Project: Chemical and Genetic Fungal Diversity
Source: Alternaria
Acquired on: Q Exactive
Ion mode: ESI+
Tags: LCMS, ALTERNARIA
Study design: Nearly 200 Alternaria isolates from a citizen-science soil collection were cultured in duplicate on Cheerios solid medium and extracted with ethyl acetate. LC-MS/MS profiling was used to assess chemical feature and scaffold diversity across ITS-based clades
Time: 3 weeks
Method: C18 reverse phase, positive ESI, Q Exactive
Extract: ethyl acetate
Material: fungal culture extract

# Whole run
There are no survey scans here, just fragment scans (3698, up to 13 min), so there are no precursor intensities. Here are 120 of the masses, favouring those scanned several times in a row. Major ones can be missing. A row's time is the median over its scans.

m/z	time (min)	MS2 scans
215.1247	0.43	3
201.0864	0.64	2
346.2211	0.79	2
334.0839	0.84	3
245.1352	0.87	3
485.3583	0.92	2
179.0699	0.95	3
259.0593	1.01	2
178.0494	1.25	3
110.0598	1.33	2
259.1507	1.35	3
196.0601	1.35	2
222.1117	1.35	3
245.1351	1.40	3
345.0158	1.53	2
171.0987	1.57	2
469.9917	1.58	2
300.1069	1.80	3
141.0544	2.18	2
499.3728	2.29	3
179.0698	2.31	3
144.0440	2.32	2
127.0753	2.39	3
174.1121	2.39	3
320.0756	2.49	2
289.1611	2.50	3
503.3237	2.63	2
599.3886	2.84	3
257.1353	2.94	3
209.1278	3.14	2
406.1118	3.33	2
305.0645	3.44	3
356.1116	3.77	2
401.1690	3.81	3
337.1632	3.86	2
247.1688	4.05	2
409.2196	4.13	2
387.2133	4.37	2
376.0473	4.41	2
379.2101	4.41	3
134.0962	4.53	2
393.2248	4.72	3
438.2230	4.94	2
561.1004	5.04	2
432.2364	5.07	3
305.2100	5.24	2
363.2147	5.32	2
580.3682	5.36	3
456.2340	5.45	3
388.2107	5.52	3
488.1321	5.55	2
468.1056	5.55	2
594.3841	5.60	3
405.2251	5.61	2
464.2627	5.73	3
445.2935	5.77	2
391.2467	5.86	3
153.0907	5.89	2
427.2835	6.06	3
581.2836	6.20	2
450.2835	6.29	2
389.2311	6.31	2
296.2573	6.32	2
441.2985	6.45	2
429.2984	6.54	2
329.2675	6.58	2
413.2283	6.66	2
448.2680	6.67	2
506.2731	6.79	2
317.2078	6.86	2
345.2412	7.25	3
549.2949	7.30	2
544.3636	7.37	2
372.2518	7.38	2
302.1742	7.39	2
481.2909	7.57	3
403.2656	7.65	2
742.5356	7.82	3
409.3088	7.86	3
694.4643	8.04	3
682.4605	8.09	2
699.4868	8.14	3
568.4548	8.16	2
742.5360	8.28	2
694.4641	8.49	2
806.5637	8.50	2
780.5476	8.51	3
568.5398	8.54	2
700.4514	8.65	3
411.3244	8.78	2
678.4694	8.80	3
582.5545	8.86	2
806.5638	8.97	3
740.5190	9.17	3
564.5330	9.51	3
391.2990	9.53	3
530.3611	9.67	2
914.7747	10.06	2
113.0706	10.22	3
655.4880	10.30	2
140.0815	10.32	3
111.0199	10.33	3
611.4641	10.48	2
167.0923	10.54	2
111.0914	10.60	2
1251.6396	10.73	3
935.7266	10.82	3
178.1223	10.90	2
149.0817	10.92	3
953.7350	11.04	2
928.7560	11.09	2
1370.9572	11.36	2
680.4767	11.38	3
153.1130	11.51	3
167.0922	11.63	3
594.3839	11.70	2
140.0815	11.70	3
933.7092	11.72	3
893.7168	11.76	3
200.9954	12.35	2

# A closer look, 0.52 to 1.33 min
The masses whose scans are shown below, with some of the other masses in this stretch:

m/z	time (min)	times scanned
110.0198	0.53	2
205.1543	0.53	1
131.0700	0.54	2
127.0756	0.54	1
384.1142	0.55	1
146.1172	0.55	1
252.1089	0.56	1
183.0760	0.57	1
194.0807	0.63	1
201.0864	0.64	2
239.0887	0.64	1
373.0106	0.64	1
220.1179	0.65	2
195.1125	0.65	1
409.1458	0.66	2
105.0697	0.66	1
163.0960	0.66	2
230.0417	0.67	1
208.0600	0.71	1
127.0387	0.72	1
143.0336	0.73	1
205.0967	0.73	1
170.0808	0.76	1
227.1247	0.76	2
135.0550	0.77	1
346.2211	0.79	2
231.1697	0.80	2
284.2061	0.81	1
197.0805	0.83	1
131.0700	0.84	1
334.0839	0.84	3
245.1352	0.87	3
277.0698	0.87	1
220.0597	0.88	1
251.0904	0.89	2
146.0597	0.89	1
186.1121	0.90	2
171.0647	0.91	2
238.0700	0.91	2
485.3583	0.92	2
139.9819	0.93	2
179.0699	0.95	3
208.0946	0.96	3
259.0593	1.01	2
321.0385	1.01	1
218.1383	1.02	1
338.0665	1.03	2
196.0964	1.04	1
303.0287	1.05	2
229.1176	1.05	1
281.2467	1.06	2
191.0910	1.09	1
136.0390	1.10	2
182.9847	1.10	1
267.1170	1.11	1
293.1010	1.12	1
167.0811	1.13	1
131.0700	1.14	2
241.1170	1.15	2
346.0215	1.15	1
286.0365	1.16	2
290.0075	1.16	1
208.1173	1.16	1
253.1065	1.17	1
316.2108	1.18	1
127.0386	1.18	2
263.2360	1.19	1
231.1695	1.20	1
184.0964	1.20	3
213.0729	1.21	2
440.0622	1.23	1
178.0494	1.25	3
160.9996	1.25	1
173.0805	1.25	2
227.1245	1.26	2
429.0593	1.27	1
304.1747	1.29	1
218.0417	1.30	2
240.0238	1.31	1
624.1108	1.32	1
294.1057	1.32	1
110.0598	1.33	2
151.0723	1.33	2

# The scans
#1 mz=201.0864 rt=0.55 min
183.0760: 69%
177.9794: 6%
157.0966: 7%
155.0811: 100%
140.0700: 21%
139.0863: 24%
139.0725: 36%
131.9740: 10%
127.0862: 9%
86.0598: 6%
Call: C8H13N2O4+; most likely C8H12N2O4 as [M+H]+. No structure assigned.
Peak formulas, by exact mass:
- 183.0760: C8H11N2O3+ loss of H2O
- 157.0966: C7H13N2O2+ loss of CO2
- 155.0811: C7H11N2O2+ loss of CH2O2
- 140.0700: C7H10NO2+ loss of CH3NO2
- 139.0863: C7H11N2O+ loss of CH2O3
- 127.0862: C6H11N2O+ loss of C2H2O3
- 86.0598: C4H8NO+

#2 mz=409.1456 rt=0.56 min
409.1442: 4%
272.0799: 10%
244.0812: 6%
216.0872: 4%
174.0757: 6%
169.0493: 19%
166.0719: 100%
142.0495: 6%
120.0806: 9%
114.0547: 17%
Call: By mass alone: 174.0757 C7H12NO4+, 169.0493 C8H9O4+, 166.0719 C6H8N5O+, 142.0495 C6H8NO3+, 120.0806 C8H10N+, 114.0547 C5H8NO2+. Candidate ion formulas, none certain: C16H21N6O7+ 0.37. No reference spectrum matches.

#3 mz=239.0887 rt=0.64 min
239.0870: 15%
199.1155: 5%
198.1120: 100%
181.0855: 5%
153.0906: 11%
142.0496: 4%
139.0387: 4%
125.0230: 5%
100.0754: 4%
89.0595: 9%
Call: Tentative composition C10H16NaO5+. This ion alone may not settle the call. Some main peaks are unassigned, so the spectrum may be mixed.

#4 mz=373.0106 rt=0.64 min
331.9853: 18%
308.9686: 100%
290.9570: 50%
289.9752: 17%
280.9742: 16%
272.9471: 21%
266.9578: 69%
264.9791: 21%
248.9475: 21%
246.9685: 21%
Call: Likely inorganic or metal-containing ion.

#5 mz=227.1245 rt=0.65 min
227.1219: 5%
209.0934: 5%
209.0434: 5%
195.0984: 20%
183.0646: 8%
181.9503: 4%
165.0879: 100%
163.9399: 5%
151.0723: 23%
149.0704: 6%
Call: Tentative composition C10H20NaO4+. This ion alone may not settle the call.
Peak formulas, by exact mass:
- 195.0984: C9H16NaO3+ loss of CH4O
- 165.0879: C8H14NaO2+ loss of C2H6O2
- 151.0723: C7H12NaO2+ loss of C3H8O2

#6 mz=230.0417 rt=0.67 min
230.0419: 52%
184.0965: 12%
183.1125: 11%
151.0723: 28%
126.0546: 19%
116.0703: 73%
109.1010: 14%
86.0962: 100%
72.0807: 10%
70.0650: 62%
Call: Tentative composition C10H9NNaO4+. This ion alone may not settle the call. Some main peaks are unassigned, so the spectrum may be mixed.

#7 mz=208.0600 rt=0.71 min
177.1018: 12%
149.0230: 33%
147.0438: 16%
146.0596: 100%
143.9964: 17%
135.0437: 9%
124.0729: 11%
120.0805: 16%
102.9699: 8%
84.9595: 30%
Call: Tentative composition C10H10NO4+.
Peak formulas, by exact mass:
- 149.0230: C8H5O3+ loss of C2H5NO
- 147.0438: C9H7O2+ loss of CH3NO2
- 146.0596: C9H8NO+ loss of CH2O3
- 135.0437: C8H7O2+ loss of C2H3NO2
- 120.0805: C8H10N+ loss of C2O4

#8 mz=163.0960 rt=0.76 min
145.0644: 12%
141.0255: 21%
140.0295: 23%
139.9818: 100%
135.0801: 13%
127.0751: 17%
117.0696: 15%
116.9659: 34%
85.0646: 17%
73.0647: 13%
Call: The ion is C7H15O4+. A better scan would help confirm this.

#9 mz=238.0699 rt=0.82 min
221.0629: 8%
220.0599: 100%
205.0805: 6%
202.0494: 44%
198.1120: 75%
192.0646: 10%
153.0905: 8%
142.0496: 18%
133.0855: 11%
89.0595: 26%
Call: C11H12NO5+; most likely C11H11NO5 as [M+H]+. No structure assigned.
Peak formulas, by exact mass:
- 220.0599: C11H10NO4+ loss of H2O
- 202.0494: C11H8NO3+ loss of 2 H2O
- 192.0646: C10H10NO3+ loss of CH2O2
- 142.0496: C6H8NO3+ loss of C5H4O2

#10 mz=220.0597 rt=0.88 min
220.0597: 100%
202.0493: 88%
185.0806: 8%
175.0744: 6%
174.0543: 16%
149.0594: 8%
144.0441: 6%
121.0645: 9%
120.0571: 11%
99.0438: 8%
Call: Comes out with scan 9, and the two masses fit one molecule, C11H11NO5, as [M+H]+ there and [M+H-H2O]+ here. So this ion is probably C11H10NO4+.
Peak formulas, by exact mass:
- 220.0597: precursor
- 202.0493: C11H8NO3+ loss of H2O
- 174.0543: C10H8NO2+ loss of CH2O2
- 149.0594: C9H9O2+ loss of C2HNO2
- 144.0441: C9H6NO+ loss of C2H4O3
- 121.0645: C8H9O+ loss of C3HNO3
- 120.0571: C8H8O+•
- 99.0438: C5H7O2+

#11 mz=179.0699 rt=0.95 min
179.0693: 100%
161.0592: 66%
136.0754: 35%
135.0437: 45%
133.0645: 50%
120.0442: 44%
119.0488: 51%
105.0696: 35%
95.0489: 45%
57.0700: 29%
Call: The ion is C10H11O3+.
Peak formulas, by exact mass:
- 179.0693: precursor
- 161.0592: C10H9O2+ loss of H2O
- 135.0437: C8H7O2+ loss of C2H4O
- 133.0645: C9H9O+ loss of CH2O2
- 119.0488: C8H7O+ loss of C2H4O2
- 105.0696: C8H9+ loss of C2H2O3
- 95.0489: C6H7O+ loss of C4H4O2

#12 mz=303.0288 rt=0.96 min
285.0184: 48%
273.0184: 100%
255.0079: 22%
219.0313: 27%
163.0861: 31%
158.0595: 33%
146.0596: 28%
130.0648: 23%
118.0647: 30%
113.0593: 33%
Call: C12H13Cl2N2O3+; most likely C12H12Cl2N2O3 as [M+H]+. No structure assigned.
Peak formulas, by exact mass:
- 285.0184: C12H11Cl2N2O2+ loss of H2O
- 273.0184: C11H11Cl2N2O2+ loss of CH2O
- 255.0079: C11H9Cl2N2O+ loss of CH4O2
- 219.0313: C11H8ClN2O+
- 163.0861: C9H11N2O+
- 158.0595: C10H8NO+
- 146.0596: C9H8NO+
- 130.0648: C9H8N+
- 118.0647: C8H8N+
- 113.0593: C6H9O2+

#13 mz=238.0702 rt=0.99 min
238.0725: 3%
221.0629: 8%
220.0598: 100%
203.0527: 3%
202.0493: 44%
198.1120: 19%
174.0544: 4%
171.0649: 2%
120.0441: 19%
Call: C11H12NO5+; most likely C11H11NO5 as [M+H]+. No structure assigned.
Peak formulas, by exact mass:
- 238.0725: precursor
- 220.0598: C11H10NO4+ loss of H2O
- 202.0493: C11H8NO3+ loss of 2 H2O
- 174.0544: C10H8NO2+ loss of CH2O2 + H2O
- 120.0441: C7H6NO+

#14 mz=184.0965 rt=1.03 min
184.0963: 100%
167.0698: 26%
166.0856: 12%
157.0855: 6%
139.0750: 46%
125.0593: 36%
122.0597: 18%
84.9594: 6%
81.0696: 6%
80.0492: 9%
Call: The ion is C9H14NO3+.
Peak formulas, by exact mass:
- 184.0963: precursor
- 167.0698: C9H11O3+ loss of NH3
- 166.0856: C9H12NO2+ loss of H2O
- 157.0855: C8H13O3+ loss of HCN
- 139.0750: C8H11O2+ loss of CH3NO
- 125.0593: C7H9O2+ loss of C2H5NO
- 122.0597: C7H8NO+ loss of C2H6O2
- 81.0696: C6H9+
- 80.0492: C5H6N+

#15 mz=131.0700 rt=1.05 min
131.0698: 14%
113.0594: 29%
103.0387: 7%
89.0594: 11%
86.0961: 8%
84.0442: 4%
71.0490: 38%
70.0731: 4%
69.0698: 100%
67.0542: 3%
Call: Level 2: Mevalolactone | C6H10O3 | [M+H]+ | CC1(O)CCOC(=O)C1.
Peak formulas, by exact mass:
- 131.0698: precursor
- 113.0594: C6H9O2+ loss of H2O
- 103.0387: C4H7O3+ loss of C2H4
- 89.0594: C4H9O2+ loss of C2H2O
- 71.0490: C4H7O+ loss of C2H4O2
- 69.0698: C5H9+ loss of CH2O3
- 67.0542: C5H7+ loss of CH2O2 + H2O

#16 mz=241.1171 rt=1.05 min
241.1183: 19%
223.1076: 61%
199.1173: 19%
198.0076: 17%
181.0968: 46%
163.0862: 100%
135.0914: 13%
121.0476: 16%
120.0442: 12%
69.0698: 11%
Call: C11H17N2O4+; most likely C11H16N2O4 as [M+H]+. No structure assigned.
Peak formulas, by exact mass:
- 241.1183: precursor
- 223.1076: C11H15N2O3+ loss of H2O
- 181.0968: C9H13N2O2+ loss of C2H4O2
- 163.0862: C9H11N2O+ loss of C2H6O3
- 135.0914: C8H11N2+
- 120.0442: C7H6NO+
- 69.0698: C5H9+

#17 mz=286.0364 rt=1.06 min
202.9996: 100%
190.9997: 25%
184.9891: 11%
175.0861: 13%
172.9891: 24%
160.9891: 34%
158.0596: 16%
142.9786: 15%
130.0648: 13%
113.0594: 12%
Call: Likely metal adduct ion.

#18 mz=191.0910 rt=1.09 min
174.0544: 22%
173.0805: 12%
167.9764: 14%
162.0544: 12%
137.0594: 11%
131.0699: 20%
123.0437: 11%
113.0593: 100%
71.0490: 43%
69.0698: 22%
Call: C8H15O5+; most likely C8H14O5 as [M+H]+. No structure assigned.
Peak formulas, by exact mass:
- 173.0805: C8H13O4+ loss of H2O
- 137.0594: C8H9O2+ loss of 3 H2O
- 131.0699: C6H11O3+ loss of C2H4O2
- 123.0437: C7H7O2+
- 113.0593: C6H9O2+ loss of C2H6O3
- 71.0490: C4H7O+
- 69.0698: C5H9+

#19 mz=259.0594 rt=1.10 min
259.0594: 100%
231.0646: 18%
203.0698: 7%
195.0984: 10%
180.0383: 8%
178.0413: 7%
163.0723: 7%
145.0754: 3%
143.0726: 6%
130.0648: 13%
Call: C14H11O5+; most likely C14H10O5 as [M+H]+. No structure assigned.

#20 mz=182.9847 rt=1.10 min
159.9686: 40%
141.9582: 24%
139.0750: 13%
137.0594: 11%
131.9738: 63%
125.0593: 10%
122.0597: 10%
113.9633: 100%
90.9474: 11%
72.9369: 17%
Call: Likely inorganic or metal-containing ion.

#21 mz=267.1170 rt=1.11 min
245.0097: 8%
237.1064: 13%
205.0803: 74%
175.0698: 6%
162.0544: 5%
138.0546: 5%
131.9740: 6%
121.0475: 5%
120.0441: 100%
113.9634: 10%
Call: C8H16N6NaO3+; most likely C8H16N6O3 as [M+Na]+. No structure assigned. A better scan would help confirm this.
Structure candidates for C8H16N6O3 [M+Na]+, most likely first:
- COCN(COC)c1nc(N)nc(NCO)n1, p=34%
- COCNc1nc(NCO)nc(NCOC)n1, p=7%
- COCNc1nc(N)nc(N(CO)COC)n1, p=4%
- something else, p=55%
Peak formulas, by exact mass:
- 237.1064: C7H14N6NaO2+ loss of CH2O
- 205.0803: C6H10N6NaO+ loss of C2H6O2

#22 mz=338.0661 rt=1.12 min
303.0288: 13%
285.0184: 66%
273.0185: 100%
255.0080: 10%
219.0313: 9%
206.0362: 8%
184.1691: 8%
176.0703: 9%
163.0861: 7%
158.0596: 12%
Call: C12H18Cl2N3O4+; most likely C12H14Cl2N2O4 as [M+NH4]+. No structure assigned.
Structure candidates for C12H14Cl2N2O4 [M+NH4]+, most likely first:
- NC(=O)c1ccc(C(O)C(CO)NC(=O)C(Cl)Cl)cc1, p=18%
- O=CNc1ccc(C(O)C(CO)NC(=O)C(Cl)Cl)cc1 (in silico), p=12%
- something else, p=70%
Peak formulas, by exact mass:
- 303.0288: C12H13Cl2N2O3+ loss of H2O + NH3
- 285.0184: C12H11Cl2N2O2+ loss of 2 H2O + NH3
- 273.0185: C11H11Cl2N2O2+
- 255.0080: C11H9Cl2N2O+
- 219.0313: C11H8ClN2O+
- 206.0362: C11H9ClNO+
- 176.0703: C10H10NO2+
- 163.0861: C9H11N2O+
- 158.0596: C10H8NO+

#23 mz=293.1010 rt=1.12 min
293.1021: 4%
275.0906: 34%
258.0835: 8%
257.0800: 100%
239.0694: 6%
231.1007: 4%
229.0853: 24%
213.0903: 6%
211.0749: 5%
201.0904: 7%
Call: Neutral formula C15H16O6 ([M+H]+); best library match Altenuene, SMILES COc1cc(O)c2c(c1)C1=CC(O)C(O)CC1(C)OC2=O.
Peak formulas, by exact mass:
- 293.1021: precursor
- 275.0906: C15H15O5+ loss of H2O
- 257.0800: C15H13O4+ loss of 2 H2O
- 239.0694: C15H11O3+ loss of 3 H2O
- 231.1007: C14H15O3+ loss of CH2O3
- 229.0853: C14H13O3+ loss of CH2O2 + H2O
- 213.0903: C14H13O2+ loss of CH4O4
- 211.0749: C14H11O2+
- 201.0904: C13H13O2+ loss of C2H4O4

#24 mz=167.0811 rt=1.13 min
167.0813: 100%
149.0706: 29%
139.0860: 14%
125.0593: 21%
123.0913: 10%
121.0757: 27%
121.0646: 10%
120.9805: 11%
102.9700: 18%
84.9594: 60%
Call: C8H11N2O2+; most likely C8H10N2O2 as [M+H]+. No structure assigned.

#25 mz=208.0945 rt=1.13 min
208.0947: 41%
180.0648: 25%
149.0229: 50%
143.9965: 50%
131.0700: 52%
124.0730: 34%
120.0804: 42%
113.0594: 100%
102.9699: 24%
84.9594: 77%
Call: Tentative composition C9H15NNaO3+. This ion alone may not settle the call.
Peak formulas, by exact mass:
- 208.0947: precursor
- 131.0700: C6H11O3+ loss of C3H4NNa
- 124.0730: C5H11NNaO+ loss of C4H4O2
- 120.0804: C8H10N+
- 113.0594: C6H9O2+ loss of C3H6NNaO

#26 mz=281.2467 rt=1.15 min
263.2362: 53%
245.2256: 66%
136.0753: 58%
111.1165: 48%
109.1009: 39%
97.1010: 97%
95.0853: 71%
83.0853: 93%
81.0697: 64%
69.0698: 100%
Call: The ion is C18H33O2+.
Peak formulas, by exact mass:
- 263.2362: C18H31O+ loss of H2O
- 245.2256: C18H29+ loss of 2 H2O
- 111.1165: C8H15+
- 109.1009: C8H13+
- 97.1010: C7H13+
- 95.0853: C7H11+
- 83.0853: C6H11+
- 81.0697: C6H9+
- 69.0698: C5H9+

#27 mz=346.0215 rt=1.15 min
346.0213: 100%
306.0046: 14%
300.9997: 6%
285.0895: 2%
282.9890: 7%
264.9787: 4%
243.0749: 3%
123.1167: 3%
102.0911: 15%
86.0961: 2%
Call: Losses from the precursor: CH3NO to 300.9997. By mass alone: 123.1167 C9H15+, 102.0911 C5H12NO+, 86.0961 C5H12N+. No confident formula. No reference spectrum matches.

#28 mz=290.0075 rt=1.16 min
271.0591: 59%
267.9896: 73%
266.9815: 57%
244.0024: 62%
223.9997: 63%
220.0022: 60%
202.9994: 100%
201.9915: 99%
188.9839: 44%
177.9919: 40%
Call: Losses from the precursor: CH2O2 to 244.0024. No confident formula. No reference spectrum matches.

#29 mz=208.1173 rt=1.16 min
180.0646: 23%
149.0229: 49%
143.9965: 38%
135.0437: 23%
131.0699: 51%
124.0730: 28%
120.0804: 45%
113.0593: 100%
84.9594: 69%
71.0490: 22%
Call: Comes out with scan 18, and the two masses fit one molecule, C8H14O5, as [M+H]+ there and [M+NH4]+ here. So this ion is probably C8H18NO5+.

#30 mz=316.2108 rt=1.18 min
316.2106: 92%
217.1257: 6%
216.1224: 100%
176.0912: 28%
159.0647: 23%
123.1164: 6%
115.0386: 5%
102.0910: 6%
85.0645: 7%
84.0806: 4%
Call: Tentatively COC(=O)CCC(=O)OCCN1C(C)(C)CC(O)CC1(C)C (C16H29NO5, [M+H]+).
Structure candidates for C16H29NO5 [M+H]+, most likely first:
- COC(=O)CCC(=O)OCCN1C(C)(C)CC(O)CC1(C)C, p=66%
- C=C(CC(=O)OC)OOCCN1C(C)(C)CC(O)CC1(C)C, p=6%
- COC(=O)CCC(=O)OCCN1C(C)(C)CCC(O)C1(C)C, p=3%
- something else, p=25%
Peak formulas, by exact mass:
- 316.2106: precursor
- 216.1224: C10H18NO4+
- 176.0912: C7H14NO4+
- 159.0647: C7H11O4+
- 123.1164: C9H15+
- 115.0386: C5H7O3+
- 102.0910: C5H12NO+
- 85.0645: C5H9O+
- 84.0806: C5H10N+

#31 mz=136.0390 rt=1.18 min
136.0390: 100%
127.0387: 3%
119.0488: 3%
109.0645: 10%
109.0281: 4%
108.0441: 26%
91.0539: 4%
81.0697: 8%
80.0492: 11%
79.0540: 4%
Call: The ion is C7H6NO2+.
Peak formulas, by exact mass:
- 136.0390: precursor
- 109.0281: C6H5O2+ loss of HCN
- 108.0441: C6H6NO+ loss of CO
- 80.0492: C5H6N+ loss of C2O2

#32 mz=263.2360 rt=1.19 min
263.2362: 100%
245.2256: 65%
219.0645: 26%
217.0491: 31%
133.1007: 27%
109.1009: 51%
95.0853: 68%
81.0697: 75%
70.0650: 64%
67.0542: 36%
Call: Losses from the precursor: H2O to 245.2256. By mass alone: 133.1007 C10H13+, 109.1009 C8H13+, 95.0853 C7H11+, 81.0697 C6H9+, 67.0542 C5H7+. No confident formula. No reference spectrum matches.

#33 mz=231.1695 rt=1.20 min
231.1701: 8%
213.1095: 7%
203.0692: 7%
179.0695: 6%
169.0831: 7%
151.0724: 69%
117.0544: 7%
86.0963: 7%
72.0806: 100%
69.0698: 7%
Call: Tentatively H-Ile-Val-OH, CCC(C)C(N)C(=O)NC(C(=O)O)C(C)C or a related isomer (C11H22N2O3, [M+H]+).
Peak formulas, by exact mass:
- 231.1701: precursor
- 117.0544: C5H9O3+
- 86.0963: C5H12N+
- 72.0806: C4H10N+
- 69.0698: C5H9+

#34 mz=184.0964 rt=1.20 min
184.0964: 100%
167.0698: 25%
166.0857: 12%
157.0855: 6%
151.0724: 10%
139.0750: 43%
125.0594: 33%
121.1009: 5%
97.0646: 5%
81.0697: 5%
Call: C9H14NO3+; most likely C9H13NO3 as [M+H]+. No structure assigned.
Peak formulas, by exact mass:
- 184.0964: precursor
- 167.0698: C9H11O3+ loss of NH3
- 166.0857: C9H12NO2+ loss of H2O
- 157.0855: C8H13O3+ loss of HCN
- 139.0750: C8H11O2+ loss of CH3NO
- 125.0594: C7H9O2+ loss of C2H5NO
- 97.0646: C6H9O+ loss of C3H5NO2
- 81.0697: C6H9+

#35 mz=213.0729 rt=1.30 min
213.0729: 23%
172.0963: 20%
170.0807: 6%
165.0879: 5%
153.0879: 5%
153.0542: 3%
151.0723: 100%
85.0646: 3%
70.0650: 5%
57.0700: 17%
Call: Tentative composition C8H14NaO5+. This ion alone may not settle the call.
Peak formulas, by exact mass:
- 213.0729: precursor
- 151.0723: C7H12NaO2+ loss of CH2O3
- 57.0700: C4H9+

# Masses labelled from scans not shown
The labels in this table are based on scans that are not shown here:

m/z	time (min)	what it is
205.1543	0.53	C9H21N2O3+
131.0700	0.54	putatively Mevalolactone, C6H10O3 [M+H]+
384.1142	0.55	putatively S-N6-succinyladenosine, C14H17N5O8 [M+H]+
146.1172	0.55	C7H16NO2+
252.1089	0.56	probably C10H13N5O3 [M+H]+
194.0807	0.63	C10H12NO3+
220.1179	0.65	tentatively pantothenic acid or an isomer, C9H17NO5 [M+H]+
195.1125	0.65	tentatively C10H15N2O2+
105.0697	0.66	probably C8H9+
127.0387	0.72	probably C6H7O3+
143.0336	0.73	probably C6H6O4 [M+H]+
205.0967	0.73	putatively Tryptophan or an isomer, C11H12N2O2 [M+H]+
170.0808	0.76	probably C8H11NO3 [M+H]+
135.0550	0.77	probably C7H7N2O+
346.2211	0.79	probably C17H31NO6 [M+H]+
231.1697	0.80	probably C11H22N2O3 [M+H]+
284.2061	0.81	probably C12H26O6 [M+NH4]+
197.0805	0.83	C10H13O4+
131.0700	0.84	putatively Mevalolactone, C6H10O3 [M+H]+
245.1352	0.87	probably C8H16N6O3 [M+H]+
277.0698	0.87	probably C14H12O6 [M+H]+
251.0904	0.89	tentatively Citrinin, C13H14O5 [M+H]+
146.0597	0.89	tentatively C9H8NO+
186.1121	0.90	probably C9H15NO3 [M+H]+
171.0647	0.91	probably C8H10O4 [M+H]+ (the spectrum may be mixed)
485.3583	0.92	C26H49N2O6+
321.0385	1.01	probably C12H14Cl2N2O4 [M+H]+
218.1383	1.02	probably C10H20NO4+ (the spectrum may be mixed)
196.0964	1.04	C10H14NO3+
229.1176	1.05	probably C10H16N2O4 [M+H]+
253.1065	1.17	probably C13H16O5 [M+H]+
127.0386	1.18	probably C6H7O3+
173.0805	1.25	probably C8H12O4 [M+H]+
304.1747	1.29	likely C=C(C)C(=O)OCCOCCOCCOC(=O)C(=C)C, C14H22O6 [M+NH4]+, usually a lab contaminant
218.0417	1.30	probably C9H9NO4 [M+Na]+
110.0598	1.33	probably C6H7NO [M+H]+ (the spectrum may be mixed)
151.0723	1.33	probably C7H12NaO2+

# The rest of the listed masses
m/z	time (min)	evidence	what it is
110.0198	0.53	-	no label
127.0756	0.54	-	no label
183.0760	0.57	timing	probably [M+H-H2O]+ of the molecule that gives 201.0864 (C8H12N2O4)
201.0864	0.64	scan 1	probably C8H12N2O4 [M+H]+
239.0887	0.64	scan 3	tentatively C10H16NaO5+ (the spectrum may be mixed)
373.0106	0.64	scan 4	probably an inorganic or metal-containing ion
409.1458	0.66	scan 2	no label
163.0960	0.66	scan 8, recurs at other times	probably C7H15O4+ (perhaps background, or a peak's tail)
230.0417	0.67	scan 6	tentatively C10H9NNaO4+ (the spectrum may be mixed)
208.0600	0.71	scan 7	tentatively C10H10NO4+
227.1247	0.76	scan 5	tentatively C10H20NaO4+
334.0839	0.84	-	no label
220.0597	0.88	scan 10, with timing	probably [M+H-H2O]+ of the molecule that gives 238.0700 (C11H11NO5)
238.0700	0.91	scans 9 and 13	probably C11H11NO5 [M+H]+
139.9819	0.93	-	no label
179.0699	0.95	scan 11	C10H11O3+
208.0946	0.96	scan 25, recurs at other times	tentatively C9H15NNaO3+ (perhaps background, or a peak's tail)
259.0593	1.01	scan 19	probably C14H10O5 [M+H]+
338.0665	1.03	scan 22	probably C12H14Cl2N2O4 [M+NH4]+
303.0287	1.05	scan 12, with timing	probably [M+H-H2O]+ of the molecule that gives 338.0665 (C12H14Cl2N2O4)
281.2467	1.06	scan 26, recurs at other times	C18H33O2+ (perhaps background, or a peak's tail)
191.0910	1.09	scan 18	probably C8H14O5 [M+H]+
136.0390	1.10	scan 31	C7H6NO2+
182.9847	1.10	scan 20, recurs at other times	probably an inorganic or metal-containing ion (perhaps background, or a peak's tail)
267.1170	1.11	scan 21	probably C8H16N6O3 [M+Na]+
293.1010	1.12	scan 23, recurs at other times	putatively Altenuene, C15H16O6 [M+H]+ (perhaps background, or a peak's tail)
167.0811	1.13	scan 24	probably C8H10N2O2 [M+H]+
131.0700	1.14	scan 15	putatively Mevalolactone, C6H10O3 [M+H]+
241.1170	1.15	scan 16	probably C11H16N2O4 [M+H]+
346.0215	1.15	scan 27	no label
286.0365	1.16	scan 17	probably a metal adduct ion
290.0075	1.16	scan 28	no label
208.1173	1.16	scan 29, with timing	probably [M+NH4]+ of the molecule that gives 191.0910 (C8H14O5)
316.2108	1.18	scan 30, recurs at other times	tentatively COC(=O)CCC(=O)OCCN1C(C)(C)CC(O)CC1(C)C, C16H29NO5 [M+H]+, usually a lab contaminant (perhaps background, or a peak's tail)
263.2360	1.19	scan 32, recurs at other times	no label (perhaps background, or a peak's tail)
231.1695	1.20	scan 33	tentatively H-Ile-Val-OH or an isomer, C11H22N2O3 [M+H]+
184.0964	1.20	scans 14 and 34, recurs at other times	probably C9H13NO3 [M+H]+ (perhaps background, or a peak's tail)
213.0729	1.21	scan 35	tentatively C8H14NaO5+
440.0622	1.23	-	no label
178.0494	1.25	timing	probably [M+H-H2O]+ of the molecule that gives 218.0417 (C9H9NO4)
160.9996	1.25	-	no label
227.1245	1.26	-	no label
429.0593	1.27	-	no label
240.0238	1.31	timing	probably [M+2Na-H]+ of the molecule that gives 218.0417 (C9H9NO4)
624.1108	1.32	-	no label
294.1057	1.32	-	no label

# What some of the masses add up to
- At 0.64 min, 2 masses probably come from one molecule, C8H12N2O4: 201.0864 [M+H]+ and 183.0760 [M+H-H2O]+.
- At 0.91 min, 2 masses probably come from one molecule, C11H11NO5: 238.0700 [M+H]+ and 220.0597 [M+H-H2O]+.
- At 1.03 min, 2 masses probably come from one molecule, C12H14Cl2N2O4: 338.0665 [M+NH4]+ and 303.0287 [M+H-H2O]+.
- At 1.09 min, 2 masses probably come from one molecule, C8H14O5: 191.0910 [M+H]+ and 208.1173 [M+NH4]+.
- At 1.30 min, 3 masses probably come from one molecule, C9H9NO4: 218.0417 [M+Na]+, 178.0494 [M+H-H2O]+ and 240.0238 [M+2Na-H]+.